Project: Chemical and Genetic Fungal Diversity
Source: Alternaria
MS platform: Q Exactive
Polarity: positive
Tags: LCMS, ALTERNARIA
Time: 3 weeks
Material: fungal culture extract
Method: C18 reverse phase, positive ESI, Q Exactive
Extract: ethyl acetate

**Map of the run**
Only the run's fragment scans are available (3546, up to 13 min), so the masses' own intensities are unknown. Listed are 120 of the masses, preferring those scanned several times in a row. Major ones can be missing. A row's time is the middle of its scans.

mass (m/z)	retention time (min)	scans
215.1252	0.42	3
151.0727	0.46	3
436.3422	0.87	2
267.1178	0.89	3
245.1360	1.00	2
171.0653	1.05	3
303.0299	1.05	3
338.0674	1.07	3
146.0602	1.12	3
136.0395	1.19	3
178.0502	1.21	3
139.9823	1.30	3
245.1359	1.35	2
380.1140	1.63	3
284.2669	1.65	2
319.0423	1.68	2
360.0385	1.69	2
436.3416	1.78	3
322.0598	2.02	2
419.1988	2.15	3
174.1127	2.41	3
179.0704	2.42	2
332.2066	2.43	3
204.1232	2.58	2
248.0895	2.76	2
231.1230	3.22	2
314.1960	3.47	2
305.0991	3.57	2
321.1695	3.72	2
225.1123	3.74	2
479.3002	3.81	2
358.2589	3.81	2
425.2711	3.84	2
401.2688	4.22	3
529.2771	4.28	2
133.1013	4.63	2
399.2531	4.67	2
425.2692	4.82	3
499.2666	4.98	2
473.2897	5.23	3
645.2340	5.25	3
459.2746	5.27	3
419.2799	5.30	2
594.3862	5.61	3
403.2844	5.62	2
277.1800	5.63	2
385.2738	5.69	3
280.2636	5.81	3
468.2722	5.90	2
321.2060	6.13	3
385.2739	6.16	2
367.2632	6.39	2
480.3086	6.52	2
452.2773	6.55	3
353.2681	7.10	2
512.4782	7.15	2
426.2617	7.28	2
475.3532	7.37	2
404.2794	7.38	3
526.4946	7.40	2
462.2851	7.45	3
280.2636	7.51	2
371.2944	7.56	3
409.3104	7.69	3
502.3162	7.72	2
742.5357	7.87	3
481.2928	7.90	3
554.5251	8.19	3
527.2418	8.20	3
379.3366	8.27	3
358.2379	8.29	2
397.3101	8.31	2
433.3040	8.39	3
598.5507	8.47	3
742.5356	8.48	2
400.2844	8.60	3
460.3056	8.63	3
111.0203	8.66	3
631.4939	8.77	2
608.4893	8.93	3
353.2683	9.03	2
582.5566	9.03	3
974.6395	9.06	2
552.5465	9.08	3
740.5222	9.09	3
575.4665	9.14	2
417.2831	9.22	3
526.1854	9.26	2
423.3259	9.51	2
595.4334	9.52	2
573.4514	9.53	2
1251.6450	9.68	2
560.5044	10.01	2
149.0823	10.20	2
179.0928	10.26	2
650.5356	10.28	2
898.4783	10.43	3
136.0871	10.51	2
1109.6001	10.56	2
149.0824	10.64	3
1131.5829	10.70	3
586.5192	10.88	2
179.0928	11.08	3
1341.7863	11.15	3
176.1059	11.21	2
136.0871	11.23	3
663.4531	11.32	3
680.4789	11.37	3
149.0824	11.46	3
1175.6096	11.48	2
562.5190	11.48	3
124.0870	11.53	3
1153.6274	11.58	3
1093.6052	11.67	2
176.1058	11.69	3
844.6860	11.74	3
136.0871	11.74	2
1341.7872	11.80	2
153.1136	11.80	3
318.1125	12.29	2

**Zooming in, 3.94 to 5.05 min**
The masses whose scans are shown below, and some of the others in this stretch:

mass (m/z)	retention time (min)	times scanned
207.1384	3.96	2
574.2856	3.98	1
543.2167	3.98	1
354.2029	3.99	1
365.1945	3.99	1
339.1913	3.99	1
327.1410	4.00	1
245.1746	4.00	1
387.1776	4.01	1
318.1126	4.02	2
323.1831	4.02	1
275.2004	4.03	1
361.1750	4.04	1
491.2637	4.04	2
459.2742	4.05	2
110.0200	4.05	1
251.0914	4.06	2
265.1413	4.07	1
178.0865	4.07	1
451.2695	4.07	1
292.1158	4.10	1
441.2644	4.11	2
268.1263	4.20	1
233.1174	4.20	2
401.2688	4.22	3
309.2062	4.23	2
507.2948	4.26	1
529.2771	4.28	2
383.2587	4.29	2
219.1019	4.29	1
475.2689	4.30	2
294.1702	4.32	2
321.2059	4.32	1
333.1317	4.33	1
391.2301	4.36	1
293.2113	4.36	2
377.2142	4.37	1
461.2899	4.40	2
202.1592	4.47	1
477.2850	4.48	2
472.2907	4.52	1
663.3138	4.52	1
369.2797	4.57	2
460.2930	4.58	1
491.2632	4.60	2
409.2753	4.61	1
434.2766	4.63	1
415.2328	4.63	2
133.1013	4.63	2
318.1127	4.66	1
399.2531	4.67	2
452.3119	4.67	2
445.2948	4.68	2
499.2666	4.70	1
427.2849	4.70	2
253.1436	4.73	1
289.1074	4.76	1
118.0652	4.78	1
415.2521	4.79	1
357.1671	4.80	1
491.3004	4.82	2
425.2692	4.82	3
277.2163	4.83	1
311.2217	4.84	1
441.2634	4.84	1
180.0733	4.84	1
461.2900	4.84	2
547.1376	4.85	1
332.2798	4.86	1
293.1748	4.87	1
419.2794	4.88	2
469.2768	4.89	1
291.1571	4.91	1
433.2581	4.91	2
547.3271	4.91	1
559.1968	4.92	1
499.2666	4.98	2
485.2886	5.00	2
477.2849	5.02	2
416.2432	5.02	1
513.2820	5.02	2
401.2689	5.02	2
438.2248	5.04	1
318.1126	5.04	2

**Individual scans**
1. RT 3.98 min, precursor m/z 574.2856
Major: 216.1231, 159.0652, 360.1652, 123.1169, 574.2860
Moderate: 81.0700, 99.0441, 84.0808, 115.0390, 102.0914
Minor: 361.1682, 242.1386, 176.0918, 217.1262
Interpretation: Ion formula probably C27H44NO12+. Estimated probability 0.78.
Fragment ions: 574.2860 C27H44NO12+ precursor; 360.1652 C16H26NO8+; 242.1386 C12H20NO4+; 216.1231 C10H18NO4+; 176.0918 C7H14NO4+; 159.0652 C7H11O4+; 123.1169 C9H15+; 115.0390 C5H7O3+; 102.0914 C5H12NO+; 99.0441 C5H7O2+; 84.0808 C5H10N+; 81.0700 C6H9+

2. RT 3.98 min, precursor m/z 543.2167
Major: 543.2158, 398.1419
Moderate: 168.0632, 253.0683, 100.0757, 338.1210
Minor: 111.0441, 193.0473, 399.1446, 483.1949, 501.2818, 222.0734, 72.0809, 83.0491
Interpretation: Ion C22H36N2NaO12+, likely [M+Na]+ of C22H36N2O12; structure open. This ion alone may not settle the call. Estimated probability 0.71.
Fragment ions: 543.2158 C22H36N2NaO12+ precursor; 483.1949 C20H32N2NaO10+ loss of C2H4O2; 398.1419 C16H25NNaO9+; 338.1210 C14H21NNaO7+; 253.0683 C10H14NaO6+; 222.0734 C9H13NNaO4+; 193.0473 C8H10NaO4+; 168.0632 C6H11NNaO3+; 111.0441 C6H7O2+; 100.0757 C5H10NO+

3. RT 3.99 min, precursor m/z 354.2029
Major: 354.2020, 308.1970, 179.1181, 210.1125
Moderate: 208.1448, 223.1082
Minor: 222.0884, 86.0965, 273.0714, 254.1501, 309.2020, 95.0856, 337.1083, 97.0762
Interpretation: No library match. Ranked ion formulas (unconfirmed): C17H28N3O5+, score 0.69. The first would be C17H27N3O5 as [M+H]+. Assuming C17H28N3O5+: assigned product ions: 308.1970 C16H26N3O3+, 254.1501 C12H20N3O3+, 223.1082 C11H15N2O3+, 210.1125 C11H16NO3+, 208.1448 C11H18N3O+, 179.1181 C10H15N2O+, 97.0762 C5H9N2+, 95.0856 C7H11+, 86.0965 C5H12N+. Neutral losses: CH2O2 to 308.1970, C6H10O4 to 208.1448.

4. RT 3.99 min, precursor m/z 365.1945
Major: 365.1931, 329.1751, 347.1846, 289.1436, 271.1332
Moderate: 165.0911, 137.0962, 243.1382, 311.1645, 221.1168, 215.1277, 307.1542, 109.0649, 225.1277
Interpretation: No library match. No formula scored well. Neutral losses: H2O to 347.1846. Fragments with one fitting formula: 165.0911 C10H13O2+, 137.0962 C9H13O+, 109.0649 C7H9O+.

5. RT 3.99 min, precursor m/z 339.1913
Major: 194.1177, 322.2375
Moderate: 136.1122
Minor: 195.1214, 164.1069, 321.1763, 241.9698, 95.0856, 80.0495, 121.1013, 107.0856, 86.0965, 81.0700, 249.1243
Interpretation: Ion formula probably C17H27N2O5+. This ion alone may not settle the call. Estimated probability 0.71.
Fragment ions: 194.1177 C11H16NO2+; 164.1069 C10H14NO+; 136.1122 C9H14N+

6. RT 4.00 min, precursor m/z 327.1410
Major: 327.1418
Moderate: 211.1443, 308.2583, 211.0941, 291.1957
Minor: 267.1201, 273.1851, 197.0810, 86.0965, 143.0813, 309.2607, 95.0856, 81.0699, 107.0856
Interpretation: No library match. No formula scored well. Neutral losses: C2H4O2 to 267.1201. Fragments with one fitting formula: 143.0813 C6H11N2O2+, 107.0856 C8H11+, 95.0856 C7H11+, 86.0965 C5H12N+, 81.0699 C6H9+.

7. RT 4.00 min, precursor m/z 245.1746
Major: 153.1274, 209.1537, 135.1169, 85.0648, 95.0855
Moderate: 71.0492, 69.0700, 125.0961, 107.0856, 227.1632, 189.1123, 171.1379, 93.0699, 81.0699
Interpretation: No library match. No formula scored well. Neutral losses: H2O to 227.1632, 2 H2O to 209.1537, C4H8 to 189.1123. Fragments with one fitting formula: 171.1379 C10H19O2+, 153.1274 C10H17O+, 125.0961 C8H13O+, 95.0855 C7H11+, 85.0648 C5H9O+, 81.0699 C6H9+, 71.0492 C4H7O+, 69.0700 C5H9+.

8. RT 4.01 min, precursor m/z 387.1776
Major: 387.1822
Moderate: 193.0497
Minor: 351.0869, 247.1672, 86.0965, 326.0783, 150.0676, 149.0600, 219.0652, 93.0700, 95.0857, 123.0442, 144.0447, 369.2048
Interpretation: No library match. No formula scored well. Fragments with one fitting formula: 123.0442 C7H7O2+, 95.0857 C7H11+, 93.0700 C7H9+, 86.0965 C5H12N+.

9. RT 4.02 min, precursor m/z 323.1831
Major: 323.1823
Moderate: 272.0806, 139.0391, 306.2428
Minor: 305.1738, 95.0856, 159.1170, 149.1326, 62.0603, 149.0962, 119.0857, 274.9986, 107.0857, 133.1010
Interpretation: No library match. No formula scored well. Neutral losses: H2O to 305.1738. Fragments with one fitting formula: 159.1170 C12H15+, 149.1326 C11H17+, 133.1010 C10H13+, 119.0857 C9H11+, 107.0857 C8H11+, 95.0856 C7H11+, 62.0603 C2H8NO+.

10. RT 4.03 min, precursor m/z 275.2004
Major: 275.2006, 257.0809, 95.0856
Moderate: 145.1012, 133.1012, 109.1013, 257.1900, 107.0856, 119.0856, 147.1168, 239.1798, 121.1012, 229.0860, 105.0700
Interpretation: The ion is C18H27O2+. Estimated probability 1.00. Class: Fatty Acyls.
Fragment ions: 275.2006 C18H27O2+ precursor; 257.1900 C18H25O+ loss of H2O; 239.1798 C18H23+ loss of 2 H2O; 147.1168 C11H15+; 145.1012 C11H13+; 133.1012 C10H13+; 119.0856 C9H11+; 109.1013 C8H13+; 107.0856 C8H11+; 105.0700 C8H9+; 95.0856 C7H11+

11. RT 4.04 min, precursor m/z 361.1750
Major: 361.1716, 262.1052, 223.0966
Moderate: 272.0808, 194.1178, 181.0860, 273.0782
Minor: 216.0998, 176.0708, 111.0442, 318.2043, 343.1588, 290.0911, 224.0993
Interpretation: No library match. No formula scored well. Fragments with one fitting formula: 111.0442 C6H7O2+.

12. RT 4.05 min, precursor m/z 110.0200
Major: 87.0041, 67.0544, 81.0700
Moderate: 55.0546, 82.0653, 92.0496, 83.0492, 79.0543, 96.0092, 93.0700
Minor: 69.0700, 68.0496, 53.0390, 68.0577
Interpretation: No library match. No formula scored well.

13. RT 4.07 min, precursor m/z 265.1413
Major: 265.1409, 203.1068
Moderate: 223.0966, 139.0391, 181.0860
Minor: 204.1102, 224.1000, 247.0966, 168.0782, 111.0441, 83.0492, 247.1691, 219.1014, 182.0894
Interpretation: The ion is C13H22NaO4+. This ion alone may not settle the call.

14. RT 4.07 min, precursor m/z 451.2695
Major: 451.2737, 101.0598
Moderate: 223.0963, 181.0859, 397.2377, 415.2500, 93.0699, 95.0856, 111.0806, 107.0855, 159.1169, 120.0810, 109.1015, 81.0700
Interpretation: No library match. No formula scored well. Neutral losses: 3 H2O to 397.2377. Fragments with one fitting formula: 159.1169 C12H15+, 120.0810 C8H10N+, 111.0806 C7H11O+, 109.1015 C8H13+, 107.0855 C8H11+, 101.0598 C5H9O2+, 95.0856 C7H11+, 93.0699 C7H9+, 81.0700 C6H9+.

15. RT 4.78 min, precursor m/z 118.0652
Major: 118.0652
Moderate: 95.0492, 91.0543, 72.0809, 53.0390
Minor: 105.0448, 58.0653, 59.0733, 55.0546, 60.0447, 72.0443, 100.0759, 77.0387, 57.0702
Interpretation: Ion formula probably C8H8N+.

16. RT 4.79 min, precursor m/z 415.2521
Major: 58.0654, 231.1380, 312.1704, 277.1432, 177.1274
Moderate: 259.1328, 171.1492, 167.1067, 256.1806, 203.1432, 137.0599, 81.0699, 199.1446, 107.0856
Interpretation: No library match. No formula scored well. Fragments with one fitting formula: 171.1492 C9H19N2O+, 137.0599 C8H9O2+, 107.0856 C8H11+, 81.0699 C6H9+, 58.0654 C3H8N+.

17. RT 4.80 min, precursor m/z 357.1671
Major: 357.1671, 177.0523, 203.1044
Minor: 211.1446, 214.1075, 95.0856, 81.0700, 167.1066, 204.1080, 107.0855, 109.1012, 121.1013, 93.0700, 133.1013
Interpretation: Ion C19H26NaO5+, likely [M+Na]+ of C19H26O5; structure open. Estimated probability 0.86.
Fragment ions: 357.1671 C19H26NaO5+ precursor; 203.1044 C11H16NaO2+; 177.0523 C8H10NaO3+; 167.1066 C10H15O2+; 133.1013 C10H13+; 109.1012 C8H13+; 107.0855 C8H11+; 95.0856 C7H11+; 93.0700 C7H9+; 81.0700 C6H9+

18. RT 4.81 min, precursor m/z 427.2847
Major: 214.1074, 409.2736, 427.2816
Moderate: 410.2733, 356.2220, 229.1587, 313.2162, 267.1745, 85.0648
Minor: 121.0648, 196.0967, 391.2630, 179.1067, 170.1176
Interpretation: The ion is C27H39O4+. A better scan would help confirm this.

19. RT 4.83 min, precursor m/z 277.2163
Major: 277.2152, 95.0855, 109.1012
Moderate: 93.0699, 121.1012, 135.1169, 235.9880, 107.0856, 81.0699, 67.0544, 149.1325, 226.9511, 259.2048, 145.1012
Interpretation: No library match. No formula scored well. Neutral losses: H2O to 259.2048. Fragments with one fitting formula: 149.1325 C11H17+, 145.1012 C11H13+, 135.1169 C10H15+, 109.1012 C8H13+, 107.0856 C8H11+, 95.0855 C7H11+, 93.0699 C7H9+, 81.0699 C6H9+, 67.0544 C5H7+.

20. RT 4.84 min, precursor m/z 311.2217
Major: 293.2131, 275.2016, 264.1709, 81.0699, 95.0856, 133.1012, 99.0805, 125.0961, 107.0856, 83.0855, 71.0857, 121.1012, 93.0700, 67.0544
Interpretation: The ion is C18H31O4+. Estimated probability 1.00.
Fragment ions: 275.2016 C18H27O2+ loss of 2 H2O; 133.1012 C10H13+; 125.0961 C8H13O+; 107.0856 C8H11+; 99.0805 C6H11O+; 95.0856 C7H11+; 93.0700 C7H9+; 83.0855 C6H11+; 81.0699 C6H9+; 71.0857 C5H11+; 67.0544 C5H7+
Possible structures for C18H30O4 [M+H]+ (probability): Sterebin A, CC(=O)C=CC1C(C)(O)C(O)C(O)C2C(C)(C)CCCC21C: 0.08; not listed: 0.92

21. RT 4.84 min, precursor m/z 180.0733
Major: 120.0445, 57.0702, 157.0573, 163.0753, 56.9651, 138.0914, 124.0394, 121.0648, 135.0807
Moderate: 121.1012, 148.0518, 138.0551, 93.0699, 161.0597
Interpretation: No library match. No formula scored well. Fragments with one fitting formula: 57.0702 C4H9+.

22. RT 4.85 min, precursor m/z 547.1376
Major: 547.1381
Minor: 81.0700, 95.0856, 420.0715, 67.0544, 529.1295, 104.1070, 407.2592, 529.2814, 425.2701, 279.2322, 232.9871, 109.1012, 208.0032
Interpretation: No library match. No formula scored well. Fragments with one fitting formula: 109.1012 C8H13+, 104.1070 C5H14NO+, 95.0856 C7H11+, 81.0700 C6H9+, 67.0544 C5H7+.

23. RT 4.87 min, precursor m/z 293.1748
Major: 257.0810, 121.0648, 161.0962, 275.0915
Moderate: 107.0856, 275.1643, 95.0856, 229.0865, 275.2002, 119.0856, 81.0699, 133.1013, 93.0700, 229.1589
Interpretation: The ion is C17H25O4+. Estimated probability 0.99.
Fragment ions: 275.1643 C17H23O3+ loss of H2O; 229.1589 C16H21O+ loss of CH2O2 + H2O; 161.0962 C11H13O+; 133.1013 C10H13+; 121.0648 C8H9O+; 119.0856 C9H11+; 107.0856 C8H11+; 95.0856 C7H11+; 93.0700 C7H9+; 81.0699 C6H9+

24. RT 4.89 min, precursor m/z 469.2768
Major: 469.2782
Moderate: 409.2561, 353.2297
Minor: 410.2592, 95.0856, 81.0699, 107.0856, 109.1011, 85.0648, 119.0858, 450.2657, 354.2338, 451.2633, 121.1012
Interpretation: Ion formula probably C23H42NaO8+. Estimated probability 0.56.
Fragment ions: 469.2782 C23H42NaO8+ precursor; 409.2561 C21H38NaO6+ loss of C2H4O2; 353.2297 C18H34NaO5+; 119.0858 C9H11+; 109.1011 C8H13+; 107.0856 C8H11+; 95.0856 C7H11+; 85.0648 C5H9O+; 81.0699 C6H9+

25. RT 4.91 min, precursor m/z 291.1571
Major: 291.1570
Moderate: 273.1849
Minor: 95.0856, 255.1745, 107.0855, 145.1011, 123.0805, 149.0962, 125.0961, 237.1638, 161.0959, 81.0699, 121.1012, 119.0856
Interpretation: The ion is C15H24NaO4+. This ion alone may not settle the call. Estimated probability 0.96.
Fragment ions: 291.1570 C15H24NaO4+ precursor; 161.0959 C11H13O+; 149.0962 C10H13O+; 145.1011 C11H13+; 125.0961 C8H13O+; 123.0805 C8H11O+; 119.0856 C9H11+; 107.0855 C8H11+; 95.0856 C7H11+; 81.0699 C6H9+

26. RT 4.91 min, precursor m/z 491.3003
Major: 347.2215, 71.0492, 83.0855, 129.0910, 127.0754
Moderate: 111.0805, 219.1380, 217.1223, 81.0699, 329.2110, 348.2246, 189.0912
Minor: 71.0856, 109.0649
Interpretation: Ion formula probably C28H43O7+. Estimated probability 0.81.
Fragment ions: 347.2215 C21H31O4+; 329.2110 C21H29O3+; 219.1380 C14H19O2+; 217.1223 C14H17O2+; 189.0912 C12H13O2+; 129.0910 C7H13O2+; 127.0754 C7H11O2+; 111.0805 C7H11O+; 109.0649 C7H9O+; 83.0855 C6H11+; 81.0699 C6H9+; 71.0856 C5H11+; 71.0492 C4H7O+

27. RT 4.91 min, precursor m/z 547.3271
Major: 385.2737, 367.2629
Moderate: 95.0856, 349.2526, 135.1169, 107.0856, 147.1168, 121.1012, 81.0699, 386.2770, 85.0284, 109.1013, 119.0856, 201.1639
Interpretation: Ion C31H47O8+, likely [M+H]+ of C31H46O8; structure open. Estimated probability 0.85.
Fragment ions: 385.2737 C25H37O3+; 367.2629 C25H35O2+; 349.2526 C25H33O+; 201.1639 C15H21+; 147.1168 C11H15+; 135.1169 C10H15+; 119.0856 C9H11+; 109.1013 C8H13+; 107.0856 C8H11+; 95.0856 C7H11+; 85.0284 C4H5O2+; 81.0699 C6H9+

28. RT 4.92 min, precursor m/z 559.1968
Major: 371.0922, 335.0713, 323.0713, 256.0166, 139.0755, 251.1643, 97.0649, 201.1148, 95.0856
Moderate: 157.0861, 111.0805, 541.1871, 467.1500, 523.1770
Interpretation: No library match. No formula scored well. Neutral losses: H2O to 541.1871, 2 H2O to 523.1770. Fragments with one fitting formula: 157.0861 C8H13O3+, 139.0755 C8H11O2+, 111.0805 C7H11O+, 97.0649 C6H9O+, 95.0856 C7H11+.

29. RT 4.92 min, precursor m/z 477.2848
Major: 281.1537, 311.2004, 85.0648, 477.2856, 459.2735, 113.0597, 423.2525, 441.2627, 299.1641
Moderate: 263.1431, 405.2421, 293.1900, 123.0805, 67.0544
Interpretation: Ion C27H41O7+, likely [M+H]+ of C27H40O7; structure open. Estimated probability 0.78.
Fragment ions: 477.2856 C27H41O7+ precursor; 459.2735 C27H39O6+ loss of H2O; 441.2627 C27H37O5+ loss of 2 H2O; 423.2525 C27H35O4+ loss of 3 H2O; 405.2421 C27H33O3+; 311.2004 C21H27O2+; 299.1641 C19H23O3+; 123.0805 C8H11O+; 113.0597 C6H9O2+; 85.0648 C5H9O+; 67.0544 C5H7+

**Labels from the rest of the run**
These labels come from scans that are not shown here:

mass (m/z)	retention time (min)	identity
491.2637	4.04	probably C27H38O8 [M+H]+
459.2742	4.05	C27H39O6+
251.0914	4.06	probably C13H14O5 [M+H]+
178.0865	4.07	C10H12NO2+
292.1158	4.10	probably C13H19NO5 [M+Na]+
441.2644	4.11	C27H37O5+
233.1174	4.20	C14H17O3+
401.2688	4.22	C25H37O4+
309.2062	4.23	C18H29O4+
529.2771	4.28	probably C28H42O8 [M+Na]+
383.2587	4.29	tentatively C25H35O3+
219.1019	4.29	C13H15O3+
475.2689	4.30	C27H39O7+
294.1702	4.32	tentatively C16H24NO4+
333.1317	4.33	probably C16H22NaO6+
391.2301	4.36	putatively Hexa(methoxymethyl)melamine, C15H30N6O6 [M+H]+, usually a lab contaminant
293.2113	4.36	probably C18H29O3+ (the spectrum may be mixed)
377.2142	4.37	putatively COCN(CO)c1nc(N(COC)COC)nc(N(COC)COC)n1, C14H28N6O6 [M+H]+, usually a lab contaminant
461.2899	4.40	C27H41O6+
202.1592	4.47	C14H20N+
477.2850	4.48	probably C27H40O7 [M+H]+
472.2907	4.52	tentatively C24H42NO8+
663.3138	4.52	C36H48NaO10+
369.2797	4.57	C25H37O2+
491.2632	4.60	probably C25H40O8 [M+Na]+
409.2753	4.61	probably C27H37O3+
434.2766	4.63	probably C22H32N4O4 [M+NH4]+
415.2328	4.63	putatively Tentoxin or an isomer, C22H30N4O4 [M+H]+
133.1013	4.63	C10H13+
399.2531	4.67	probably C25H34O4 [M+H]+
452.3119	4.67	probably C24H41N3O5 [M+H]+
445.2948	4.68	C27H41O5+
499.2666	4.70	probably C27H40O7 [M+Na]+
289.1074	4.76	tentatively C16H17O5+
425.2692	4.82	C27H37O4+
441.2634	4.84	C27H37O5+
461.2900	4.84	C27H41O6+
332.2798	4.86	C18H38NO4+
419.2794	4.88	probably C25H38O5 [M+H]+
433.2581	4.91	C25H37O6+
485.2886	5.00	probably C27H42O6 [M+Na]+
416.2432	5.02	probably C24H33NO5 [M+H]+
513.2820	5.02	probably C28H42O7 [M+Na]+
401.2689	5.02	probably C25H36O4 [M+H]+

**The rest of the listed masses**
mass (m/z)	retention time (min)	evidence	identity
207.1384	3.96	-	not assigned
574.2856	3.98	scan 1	tentatively C27H44NO12+
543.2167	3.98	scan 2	probably C22H36N2O12 [M+Na]+
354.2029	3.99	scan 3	not assigned
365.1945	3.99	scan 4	not assigned
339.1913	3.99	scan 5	tentatively C17H27N2O5+
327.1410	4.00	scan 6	not assigned
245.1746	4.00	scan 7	not assigned
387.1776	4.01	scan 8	not assigned
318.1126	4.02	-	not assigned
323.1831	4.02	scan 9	not assigned
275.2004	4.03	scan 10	C18H27O2+
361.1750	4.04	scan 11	not assigned
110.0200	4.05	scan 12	not assigned
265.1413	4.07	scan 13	probably C13H22NaO4+
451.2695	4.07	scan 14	not assigned
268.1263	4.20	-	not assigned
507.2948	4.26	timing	probably [M+H]+ of the molecule that gives 529.2771 (C28H42O8)
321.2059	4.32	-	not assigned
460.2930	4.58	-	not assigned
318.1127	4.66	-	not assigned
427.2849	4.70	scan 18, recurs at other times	probably C27H39O4+ (perhaps background, or a peak's tail)
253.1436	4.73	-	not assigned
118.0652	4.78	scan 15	tentatively C8H8N+
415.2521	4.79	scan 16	not assigned
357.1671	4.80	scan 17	probably C19H26O5 [M+Na]+
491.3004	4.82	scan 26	tentatively C28H43O7+
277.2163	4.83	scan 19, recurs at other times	not assigned (perhaps background, or a peak's tail)
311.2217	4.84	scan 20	C18H31O4+
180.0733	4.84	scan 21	not assigned
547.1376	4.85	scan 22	not assigned
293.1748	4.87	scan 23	C17H25O4+
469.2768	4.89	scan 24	tentatively C23H42NaO8+
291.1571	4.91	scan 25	probably C15H24NaO4+
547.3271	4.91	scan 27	probably C31H46O8 [M+H]+
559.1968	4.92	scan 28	not assigned
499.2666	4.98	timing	probably [M+Na]+ of the molecule that gives 477.2849 (C27H40O7)
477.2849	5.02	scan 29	probably C27H40O7 [M+H]+
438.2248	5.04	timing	probably [M+Na]+ of the molecule that gives 416.2432 (C24H33NO5)
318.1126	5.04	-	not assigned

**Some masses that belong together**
- At 4.28 min, 2 masses probably come from one molecule, C28H42O8: 529.2771 [M+Na]+ and 507.2948 [M+H]+.
- At 5.02 min, 2 masses probably come from one molecule, C27H40O7: 477.2849 [M+H]+ and 499.2666 [M+Na]+.
- At 5.02 min, 2 masses probably come from one molecule, C24H33NO5: 416.2432 [M+H]+ and 438.2248 [M+Na]+.